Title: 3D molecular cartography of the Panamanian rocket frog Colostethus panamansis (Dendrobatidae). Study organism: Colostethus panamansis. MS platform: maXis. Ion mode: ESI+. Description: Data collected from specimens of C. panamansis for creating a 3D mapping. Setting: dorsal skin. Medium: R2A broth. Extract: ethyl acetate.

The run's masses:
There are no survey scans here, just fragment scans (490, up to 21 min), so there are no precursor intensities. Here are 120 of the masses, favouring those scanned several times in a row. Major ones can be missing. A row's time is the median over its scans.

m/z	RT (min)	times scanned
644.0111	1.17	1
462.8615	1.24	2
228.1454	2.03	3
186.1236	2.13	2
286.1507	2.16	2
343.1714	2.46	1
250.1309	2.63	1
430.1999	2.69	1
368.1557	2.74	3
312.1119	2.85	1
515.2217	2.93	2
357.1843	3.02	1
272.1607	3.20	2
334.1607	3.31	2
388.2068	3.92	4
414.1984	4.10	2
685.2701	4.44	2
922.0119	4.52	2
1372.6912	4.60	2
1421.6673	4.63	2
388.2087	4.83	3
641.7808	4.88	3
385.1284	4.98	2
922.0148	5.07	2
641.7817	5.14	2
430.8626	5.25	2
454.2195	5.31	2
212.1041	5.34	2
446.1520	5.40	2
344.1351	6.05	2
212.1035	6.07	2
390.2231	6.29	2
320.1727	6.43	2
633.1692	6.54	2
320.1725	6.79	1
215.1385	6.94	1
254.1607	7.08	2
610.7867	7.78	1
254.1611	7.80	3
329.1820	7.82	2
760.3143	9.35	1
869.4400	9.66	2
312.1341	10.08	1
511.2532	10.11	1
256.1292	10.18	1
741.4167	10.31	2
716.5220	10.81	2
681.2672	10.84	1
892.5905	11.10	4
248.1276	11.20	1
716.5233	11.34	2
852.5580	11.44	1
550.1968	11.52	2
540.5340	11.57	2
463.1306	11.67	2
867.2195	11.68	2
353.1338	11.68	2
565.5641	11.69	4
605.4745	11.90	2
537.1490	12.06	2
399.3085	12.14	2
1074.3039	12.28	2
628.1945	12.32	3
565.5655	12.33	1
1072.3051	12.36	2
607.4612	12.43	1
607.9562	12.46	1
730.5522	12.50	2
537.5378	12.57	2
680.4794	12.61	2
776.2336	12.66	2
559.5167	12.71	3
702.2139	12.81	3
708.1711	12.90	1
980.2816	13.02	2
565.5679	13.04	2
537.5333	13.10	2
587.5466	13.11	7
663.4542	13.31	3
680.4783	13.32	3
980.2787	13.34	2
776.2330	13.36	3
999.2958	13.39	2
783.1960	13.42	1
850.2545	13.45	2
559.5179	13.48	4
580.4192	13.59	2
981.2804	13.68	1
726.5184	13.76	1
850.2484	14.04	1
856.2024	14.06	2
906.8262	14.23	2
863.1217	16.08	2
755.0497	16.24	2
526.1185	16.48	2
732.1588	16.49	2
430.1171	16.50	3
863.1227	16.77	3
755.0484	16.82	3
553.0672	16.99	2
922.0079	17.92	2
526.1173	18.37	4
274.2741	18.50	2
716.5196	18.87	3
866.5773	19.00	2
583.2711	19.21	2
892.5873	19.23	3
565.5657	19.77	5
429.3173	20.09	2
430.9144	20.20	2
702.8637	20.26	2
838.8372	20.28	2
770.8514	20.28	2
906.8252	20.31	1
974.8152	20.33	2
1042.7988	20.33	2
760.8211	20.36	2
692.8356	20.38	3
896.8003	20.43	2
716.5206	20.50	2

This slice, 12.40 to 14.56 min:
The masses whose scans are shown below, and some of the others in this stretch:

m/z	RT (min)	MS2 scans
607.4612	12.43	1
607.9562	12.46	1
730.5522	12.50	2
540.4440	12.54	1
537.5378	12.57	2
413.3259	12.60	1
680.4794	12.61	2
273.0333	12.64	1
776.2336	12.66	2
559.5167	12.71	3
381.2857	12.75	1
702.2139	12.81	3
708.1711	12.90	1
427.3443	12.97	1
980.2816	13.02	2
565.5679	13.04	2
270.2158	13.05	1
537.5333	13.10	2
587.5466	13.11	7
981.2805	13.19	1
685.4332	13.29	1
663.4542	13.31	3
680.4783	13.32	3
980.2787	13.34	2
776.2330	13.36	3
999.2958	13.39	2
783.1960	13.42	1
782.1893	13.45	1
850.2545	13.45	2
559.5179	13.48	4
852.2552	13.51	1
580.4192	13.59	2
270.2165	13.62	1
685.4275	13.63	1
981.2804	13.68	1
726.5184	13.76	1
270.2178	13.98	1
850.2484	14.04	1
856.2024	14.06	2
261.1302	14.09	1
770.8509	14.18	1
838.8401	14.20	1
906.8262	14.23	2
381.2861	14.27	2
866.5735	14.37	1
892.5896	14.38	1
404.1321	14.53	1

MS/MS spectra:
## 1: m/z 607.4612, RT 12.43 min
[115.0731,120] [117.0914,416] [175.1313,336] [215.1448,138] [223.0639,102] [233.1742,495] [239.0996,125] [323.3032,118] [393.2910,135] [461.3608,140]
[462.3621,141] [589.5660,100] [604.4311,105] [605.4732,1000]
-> Reads as siloxane background ion. This scan alone may not settle the call. (p = 0.89)

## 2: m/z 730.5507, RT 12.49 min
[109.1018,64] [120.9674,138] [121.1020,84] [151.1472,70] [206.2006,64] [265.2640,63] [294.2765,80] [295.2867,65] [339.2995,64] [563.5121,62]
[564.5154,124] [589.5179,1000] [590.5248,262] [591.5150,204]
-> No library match. No formula scored well. Fragments with one fitting formula: 121.1020 C9H13+, 109.1018 C8H13+.

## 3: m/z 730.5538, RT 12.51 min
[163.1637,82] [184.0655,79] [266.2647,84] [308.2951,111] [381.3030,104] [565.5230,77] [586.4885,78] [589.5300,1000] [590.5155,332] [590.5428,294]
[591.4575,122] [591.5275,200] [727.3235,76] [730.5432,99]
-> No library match. No formula scored well. Losses from the precursor: C2H8NO4P to 589.5300.

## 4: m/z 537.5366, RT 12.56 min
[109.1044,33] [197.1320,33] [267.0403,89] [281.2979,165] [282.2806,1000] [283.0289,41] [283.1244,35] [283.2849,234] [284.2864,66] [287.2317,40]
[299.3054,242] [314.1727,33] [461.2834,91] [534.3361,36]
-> Likely formula C34H68N2O2 ([M+H]+, ion C34H69N2O2+). (p = 0.82).
Peak formulas, by exact mass: 299.3054 C18H39N2O+; 282.2806 C18H36NO+; 281.2979 C18H37N2+
Candidates for C34H68N2O2 [M+H]+, with the chance of each: N-[2-(hexadecanoylamino)ethyl]hexadecanamide, CCCCCCCCCCCCCCCC(=O)NCCNC(=O)CCCCCCCCCCCCCCC 51%; none of these 49%

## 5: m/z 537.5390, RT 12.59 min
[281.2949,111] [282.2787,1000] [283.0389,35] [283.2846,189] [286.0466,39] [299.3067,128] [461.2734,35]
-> Likely formula C34H68N2O2 ([M+H]+, ion C34H69N2O2+). (p = 0.85).
Peak formulas, by exact mass: 299.3067 C18H39N2O+; 282.2787 C18H36NO+; 281.2949 C18H37N2+
Candidates for C34H68N2O2 [M+H]+, with the chance of each: N-[2-(hexadecanoylamino)ethyl]hexadecanamide, CCCCCCCCCCCCCCCC(=O)NCCNC(=O)CCCCCCCCCCCCCCC 52%; none of these 48%

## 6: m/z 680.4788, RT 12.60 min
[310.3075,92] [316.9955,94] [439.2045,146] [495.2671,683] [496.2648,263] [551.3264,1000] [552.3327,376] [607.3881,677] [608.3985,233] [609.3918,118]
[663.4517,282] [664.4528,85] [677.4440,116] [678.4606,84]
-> Ion formula probably C42H67NO4P+. (p = 0.86).
Peak formulas, by exact mass: 663.4517 C42H64O4P+ (loss of NH3); 607.3881 C38H56O4P+ (loss of C4H11N); 551.3264 C34H48O4P+; 496.2648 C29H39NO4P+; 495.2671 C30H40O4P+; 439.2045 C26H32O4P+; 310.3075 C20H40NO+

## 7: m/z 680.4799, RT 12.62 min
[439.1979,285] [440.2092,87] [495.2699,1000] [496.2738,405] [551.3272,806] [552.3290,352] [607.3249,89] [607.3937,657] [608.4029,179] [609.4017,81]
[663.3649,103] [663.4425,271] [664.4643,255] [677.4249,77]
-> Ion formula probably C42H67NO4P+. (p = 0.86).
Peak formulas, by exact mass: 609.4017 C38H58O4P+ (loss of C4H9N); 607.3937 C38H56O4P+ (loss of C4H11N); 551.3272 C34H48O4P+; 495.2699 C30H40O4P+

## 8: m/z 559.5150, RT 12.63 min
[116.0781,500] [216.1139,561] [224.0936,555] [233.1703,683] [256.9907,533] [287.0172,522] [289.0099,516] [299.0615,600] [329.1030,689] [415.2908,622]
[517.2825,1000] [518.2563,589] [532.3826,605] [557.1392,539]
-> Ion formula probably C34H68N2NaO2+. This ion alone may not settle the call.

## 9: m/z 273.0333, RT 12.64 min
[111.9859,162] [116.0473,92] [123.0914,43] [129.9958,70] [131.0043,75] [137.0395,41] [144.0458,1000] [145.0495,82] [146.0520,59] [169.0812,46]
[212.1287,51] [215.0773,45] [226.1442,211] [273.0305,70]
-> Ion formula probably C13H9N2O3S+. (p = 0.57). Likely class: Indoles and derivatives.
Peak formulas, by exact mass: 273.0305 C13H9N2O3S+ (precursor); 144.0458 C9H6NO+; 129.9958 C4H4NO2S+; 111.9859 C4H2NOS+
Candidates for C13H8N2O3S [M+H]+, with the chance of each: Indolokine A5, O=C(O)c1csc(C(=O)c2c[nH]c3ccccc23)n1 45%; none of these 55%

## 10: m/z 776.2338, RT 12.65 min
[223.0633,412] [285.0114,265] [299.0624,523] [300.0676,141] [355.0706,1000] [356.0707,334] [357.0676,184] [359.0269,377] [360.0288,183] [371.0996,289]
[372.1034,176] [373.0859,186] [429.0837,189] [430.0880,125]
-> Reads as siloxane background ion. (p = 0.95)

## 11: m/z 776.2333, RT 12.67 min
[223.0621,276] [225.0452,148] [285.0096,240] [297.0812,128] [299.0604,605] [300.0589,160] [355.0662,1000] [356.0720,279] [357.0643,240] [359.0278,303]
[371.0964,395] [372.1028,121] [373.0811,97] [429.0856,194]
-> Reads as siloxane background ion. (p = 0.95)

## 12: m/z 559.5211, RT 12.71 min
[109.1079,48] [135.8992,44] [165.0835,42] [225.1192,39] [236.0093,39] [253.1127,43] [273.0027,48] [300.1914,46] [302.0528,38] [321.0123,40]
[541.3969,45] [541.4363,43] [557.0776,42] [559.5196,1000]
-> The ion is C34H68N2NaO2+. This ion alone may not settle the call.

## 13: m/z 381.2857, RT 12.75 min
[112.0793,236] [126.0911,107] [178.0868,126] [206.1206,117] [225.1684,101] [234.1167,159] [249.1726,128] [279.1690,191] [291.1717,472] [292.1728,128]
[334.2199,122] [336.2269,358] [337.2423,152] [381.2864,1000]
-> Ion formula probably C20H37N4O3+. This scan alone may not settle the call.

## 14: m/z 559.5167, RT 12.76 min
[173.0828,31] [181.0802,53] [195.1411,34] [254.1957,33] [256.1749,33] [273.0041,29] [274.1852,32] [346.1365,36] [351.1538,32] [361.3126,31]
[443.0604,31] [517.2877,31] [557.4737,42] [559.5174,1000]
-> The ion is C34H68N2NaO2+. This ion alone may not settle the call.

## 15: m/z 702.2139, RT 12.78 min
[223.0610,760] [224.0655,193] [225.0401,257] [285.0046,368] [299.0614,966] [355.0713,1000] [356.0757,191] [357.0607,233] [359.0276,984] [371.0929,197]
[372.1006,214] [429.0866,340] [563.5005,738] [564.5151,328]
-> Reads as siloxane background ion. This scan alone may not settle the call. (p = 0.85)

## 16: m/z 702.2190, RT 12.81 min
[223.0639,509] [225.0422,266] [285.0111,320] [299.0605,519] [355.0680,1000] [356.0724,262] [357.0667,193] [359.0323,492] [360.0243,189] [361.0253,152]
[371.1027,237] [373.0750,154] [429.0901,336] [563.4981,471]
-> Reads as siloxane background ion. (p = 0.95)

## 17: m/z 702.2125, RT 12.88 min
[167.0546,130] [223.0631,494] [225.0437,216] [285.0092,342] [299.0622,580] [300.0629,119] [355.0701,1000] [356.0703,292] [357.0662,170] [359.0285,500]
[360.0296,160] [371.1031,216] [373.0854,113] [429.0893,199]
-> Reads as siloxane background ion. (p = 0.95)

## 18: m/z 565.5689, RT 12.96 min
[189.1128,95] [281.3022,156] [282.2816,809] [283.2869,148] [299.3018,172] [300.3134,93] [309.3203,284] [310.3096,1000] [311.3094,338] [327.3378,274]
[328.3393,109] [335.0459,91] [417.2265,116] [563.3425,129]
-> Ion formula probably C36H73N2O2+. (p = 0.57).
Peak formulas, by exact mass: 327.3378 C20H43N2O+; 311.3094 C19H39N2O+; 310.3096 C20H40NO+; 282.2816 C18H36NO+
Candidates for C36H72N2O2 [M+H]+, with the chance of each: N-[2-(hexadecanoylamino)ethyl]octadecanamide, CCCCCCCCCCCCCCCCCC(=O)NCCNC(=O)CCCCCCCCCCCCCCC 20%; N-[4-(hexadecanoylamino)butyl]hexadecanamide, CCCCCCCCCCCCCCCC(=O)NCCCCNC(=O)CCCCCCCCCCCCCCC 11%; none of these 69%

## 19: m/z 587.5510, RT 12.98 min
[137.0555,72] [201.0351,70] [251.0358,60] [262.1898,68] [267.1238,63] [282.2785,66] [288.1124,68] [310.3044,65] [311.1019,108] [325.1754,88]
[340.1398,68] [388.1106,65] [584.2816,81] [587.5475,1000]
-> The ion is C36H72N2NaO2+. This ion alone may not settle the call.

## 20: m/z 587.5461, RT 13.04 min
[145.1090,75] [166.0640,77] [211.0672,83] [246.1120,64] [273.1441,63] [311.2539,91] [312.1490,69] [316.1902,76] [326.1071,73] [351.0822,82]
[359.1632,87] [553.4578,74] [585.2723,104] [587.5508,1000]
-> The ion is C36H72N2NaO2+. This ion alone may not settle the call.

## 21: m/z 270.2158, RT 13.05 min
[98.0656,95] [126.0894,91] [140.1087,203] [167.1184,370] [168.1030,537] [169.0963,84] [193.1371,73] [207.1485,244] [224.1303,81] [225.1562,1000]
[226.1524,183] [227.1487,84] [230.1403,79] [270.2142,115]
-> Ion formula probably C14H28N3O2+. This scan alone may not settle the call. (p = 0.85).
Peak formulas, by exact mass: 226.1524 C11H20N3O2+ (loss of C3H8); 207.1485 C12H19N2O+; 169.0963 C8H13N2O2+; 168.1030 C9H14NO2+; 167.1184 C9H15N2O+; 140.1087 C8H14NO+; 126.0894 C7H12NO+

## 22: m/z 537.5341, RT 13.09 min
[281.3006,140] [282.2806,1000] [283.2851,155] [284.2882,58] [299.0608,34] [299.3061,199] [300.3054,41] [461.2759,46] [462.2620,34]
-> Tentatively N-[2-(hexadecanoylamino)ethyl]hexadecanamide, CCCCCCCCCCCCCCCC(=O)NCCNC(=O)CCCCCCCCCCCCCCC or a related isomer (C34H68N2O2, [M+H]+). This scan alone may not settle the call. (p = 0.70).
Peak formulas, by exact mass: 299.3061 C18H39N2O+; 282.2806 C18H36NO+

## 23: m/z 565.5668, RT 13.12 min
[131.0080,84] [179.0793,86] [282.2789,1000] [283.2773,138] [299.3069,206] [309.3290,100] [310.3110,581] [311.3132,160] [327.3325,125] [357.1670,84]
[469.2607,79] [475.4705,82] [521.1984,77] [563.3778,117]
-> Tentatively N-[2-(hexadecanoylamino)ethyl]octadecanamide, CCCCCCCCCCCCCCCCCC(=O)NCCNC(=O)CCCCCCCCCCCCCCC or a related isomer (C36H72N2O2, [M+H]+). This scan alone may not settle the call. (p = 0.69).
Peak formulas, by exact mass: 310.3110 C20H40NO+; 309.3290 C20H41N2+; 299.3069 C18H39N2O+; 283.2773 C17H35N2O+; 282.2789 C18H36NO+

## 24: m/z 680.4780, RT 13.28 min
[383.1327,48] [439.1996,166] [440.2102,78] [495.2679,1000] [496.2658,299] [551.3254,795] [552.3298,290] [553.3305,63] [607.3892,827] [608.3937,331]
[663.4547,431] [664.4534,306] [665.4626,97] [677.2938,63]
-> Ion formula probably C42H67NO4P+. (p = 0.63).
Peak formulas, by exact mass: 664.4534 C41H63NO4P+ (loss of CH4); 663.4547 C42H64O4P+ (loss of NH3); 607.3892 C38H56O4P+ (loss of C4H11N); 551.3254 C34H48O4P+; 496.2658 C29H39NO4P+; 495.2679 C30H40O4P+; 439.1996 C26H32O4P+

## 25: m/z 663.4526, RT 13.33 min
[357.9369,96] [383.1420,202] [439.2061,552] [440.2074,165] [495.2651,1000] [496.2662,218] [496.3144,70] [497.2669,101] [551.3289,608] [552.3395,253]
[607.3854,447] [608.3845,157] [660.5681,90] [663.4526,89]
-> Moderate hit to Tris(2,4-di-tert-butylphenyl)phosphate, P(=O)(Oc1ccc(C(C)(C)C)cc1C(C)(C)C)(Oc1ccc(C(C)(C)C)cc1C(C)(C)C)Oc1ccc(C(C)(C)C)cc1C(C)(C)C; C42H63O4P as [M+H]+. The formula is firmer than the structure.
Peak formulas, by exact mass: 663.4526 C42H64O4P+ (precursor); 551.3289 C34H48O4P+; 495.2651 C30H40O4P+; 439.2061 C26H32O4P+; 383.1420 C22H24O4P+

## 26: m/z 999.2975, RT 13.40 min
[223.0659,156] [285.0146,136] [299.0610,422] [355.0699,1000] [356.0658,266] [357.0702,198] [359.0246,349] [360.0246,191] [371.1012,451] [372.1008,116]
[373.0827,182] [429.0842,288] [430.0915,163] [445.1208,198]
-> Reads as siloxane background ion. (p = 0.95)

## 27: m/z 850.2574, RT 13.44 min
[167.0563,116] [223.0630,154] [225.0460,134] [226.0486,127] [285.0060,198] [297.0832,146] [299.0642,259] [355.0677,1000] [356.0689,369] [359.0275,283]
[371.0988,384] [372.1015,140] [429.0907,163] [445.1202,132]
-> Reads as siloxane background ion. (p = 0.95)

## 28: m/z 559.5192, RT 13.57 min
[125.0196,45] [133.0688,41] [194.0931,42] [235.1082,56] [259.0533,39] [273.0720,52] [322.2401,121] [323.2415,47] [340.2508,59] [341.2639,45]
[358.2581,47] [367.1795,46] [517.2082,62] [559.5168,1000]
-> Ion formula probably C34H68N2NaO2+. This ion alone may not settle the call.

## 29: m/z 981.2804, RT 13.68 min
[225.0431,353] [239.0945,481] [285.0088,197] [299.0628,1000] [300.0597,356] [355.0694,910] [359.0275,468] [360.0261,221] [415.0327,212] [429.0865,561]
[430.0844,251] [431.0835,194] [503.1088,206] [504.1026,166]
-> Reads as siloxane background ion. (p = 0.95)

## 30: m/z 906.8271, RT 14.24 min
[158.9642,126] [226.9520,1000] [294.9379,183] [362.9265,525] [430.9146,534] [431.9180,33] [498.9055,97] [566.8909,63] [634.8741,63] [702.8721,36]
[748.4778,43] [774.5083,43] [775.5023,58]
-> Reads as salt cluster ion. (p = 0.90)

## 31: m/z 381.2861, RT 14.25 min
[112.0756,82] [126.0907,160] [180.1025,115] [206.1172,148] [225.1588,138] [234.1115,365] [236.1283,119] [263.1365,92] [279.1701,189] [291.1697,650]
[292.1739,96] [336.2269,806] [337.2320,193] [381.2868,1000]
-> Likely formula C20H36N4O3 ([M+H]+, ion C20H37N4O3+). (p = 0.84).
Peak formulas, by exact mass: 381.2868 C20H37N4O3+ (precursor); 336.2269 C18H30N3O3+ (loss of C2H7N); 279.1701 C15H23N2O3+; 236.1283 C13H18NO3+; 225.1588 C12H21N2O2+; 206.1172 C12H16NO2+; 180.1025 C10H14NO2+; 126.0907 C7H12NO+; 112.0756 C6H10NO+

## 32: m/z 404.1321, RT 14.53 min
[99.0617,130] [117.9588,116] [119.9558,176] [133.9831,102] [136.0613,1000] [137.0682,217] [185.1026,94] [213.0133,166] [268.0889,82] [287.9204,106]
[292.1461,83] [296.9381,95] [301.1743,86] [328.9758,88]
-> Likely formula C14H22N5O7P ([M+H]+, ion C14H23N5O7P+). This scan alone may not settle the call. (p = 0.72).
Peak formulas, by exact mass: 185.1026 C7H13N4O2+
Candidates for C14H22N5O7P [M+H]+, with the chance of each: B-Factor, CCCCOP(=O)(O)OC1C(CO)OC(n2cnc3c(N)ncnc32)C1O 15%; CCOP(=O)(OCC)OCC1OC(n2cnc3c(N)ncnc32)C(O)C1O 10%; CCCCOP(=O)(O)OCC1OC(n2cnc3c(N)ncnc32)C(O)C1O 6%; none of these 69%

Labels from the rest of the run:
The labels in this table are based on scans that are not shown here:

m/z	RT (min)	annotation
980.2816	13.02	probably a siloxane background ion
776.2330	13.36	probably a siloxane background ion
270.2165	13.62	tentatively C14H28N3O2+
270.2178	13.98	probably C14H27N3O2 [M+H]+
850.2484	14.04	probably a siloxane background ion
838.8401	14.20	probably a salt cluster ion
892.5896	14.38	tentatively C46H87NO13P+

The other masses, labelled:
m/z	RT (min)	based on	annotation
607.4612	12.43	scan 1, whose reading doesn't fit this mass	unknown
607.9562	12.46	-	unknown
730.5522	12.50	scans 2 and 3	unknown
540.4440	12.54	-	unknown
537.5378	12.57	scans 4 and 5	probably C34H68N2O2 [M+H]+
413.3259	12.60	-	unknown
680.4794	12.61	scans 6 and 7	tentatively C42H67NO4P+
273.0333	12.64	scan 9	tentatively C13H9N2O3S+
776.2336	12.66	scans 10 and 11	probably a siloxane background ion
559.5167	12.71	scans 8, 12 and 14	tentatively C34H68N2NaO2+
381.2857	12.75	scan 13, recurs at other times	tentatively C20H37N4O3+ (perhaps background, or a peak's tail)
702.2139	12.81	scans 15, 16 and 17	probably a siloxane background ion
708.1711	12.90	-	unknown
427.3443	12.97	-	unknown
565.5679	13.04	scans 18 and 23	tentatively N-[2-(hexadecanoylamino)ethyl]octadecanamide or an isomer, C36H72N2O2 [M+H]+, usually a lab contaminant
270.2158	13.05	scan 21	tentatively C14H28N3O2+
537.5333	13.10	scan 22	tentatively N-[2-(hexadecanoylamino)ethyl]hexadecanamide or an isomer, C34H68N2O2 [M+H]+, usually a lab contaminant
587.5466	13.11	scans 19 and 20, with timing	probably [M+Na]+ of the molecule that gives 565.5679 (tentatively N-[2-(hexadecanoylamino)ethyl]octadecanamide or an isomer), usually a lab contaminant
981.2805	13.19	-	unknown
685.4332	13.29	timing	probably [M+Na]+ of the molecule that gives 663.4542 (tentatively Tris(2,4-di-tert-butylphenyl)phosphate or an isomer), usually a lab contaminant
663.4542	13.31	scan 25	tentatively Tris(2,4-di-tert-butylphenyl)phosphate or an isomer, C42H63O4P [M+H]+, usually a lab contaminant
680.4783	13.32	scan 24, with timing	probably [M+NH4]+ of the molecule that gives 663.4542 (tentatively Tris(2,4-di-tert-butylphenyl)phosphate or an isomer), usually a lab contaminant
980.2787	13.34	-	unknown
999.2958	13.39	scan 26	probably a siloxane background ion
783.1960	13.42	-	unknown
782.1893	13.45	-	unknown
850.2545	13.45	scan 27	probably a siloxane background ion
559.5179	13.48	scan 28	tentatively C34H68N2NaO2+
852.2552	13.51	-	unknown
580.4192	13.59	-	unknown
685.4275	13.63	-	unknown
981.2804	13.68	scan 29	probably a siloxane background ion
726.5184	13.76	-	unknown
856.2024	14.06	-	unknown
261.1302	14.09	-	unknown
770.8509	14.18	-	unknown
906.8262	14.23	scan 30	probably a salt cluster ion
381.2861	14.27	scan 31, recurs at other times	probably C20H36N4O3 [M+H]+ (perhaps background, or a peak's tail)
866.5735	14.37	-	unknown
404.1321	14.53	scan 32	probably C14H22N5O7P [M+H]+

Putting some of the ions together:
- At 13.04 min, 2 masses probably come from one molecule, tentatively N-[2-(hexadecanoylamino)ethyl]octadecanamide or an isomer (C36H72N2O2), usually a lab contaminant: 565.5679 [M+H]+ and 587.5466 [M+Na]+.
- At 13.31 min, 3 masses probably come from one molecule, tentatively Tris(2,4-di-tert-butylphenyl)phosphate or an isomer (C42H63O4P), usually a lab contaminant: 663.4542 [M+H]+, 685.4332 [M+Na]+ and 680.4783 [M+NH4]+.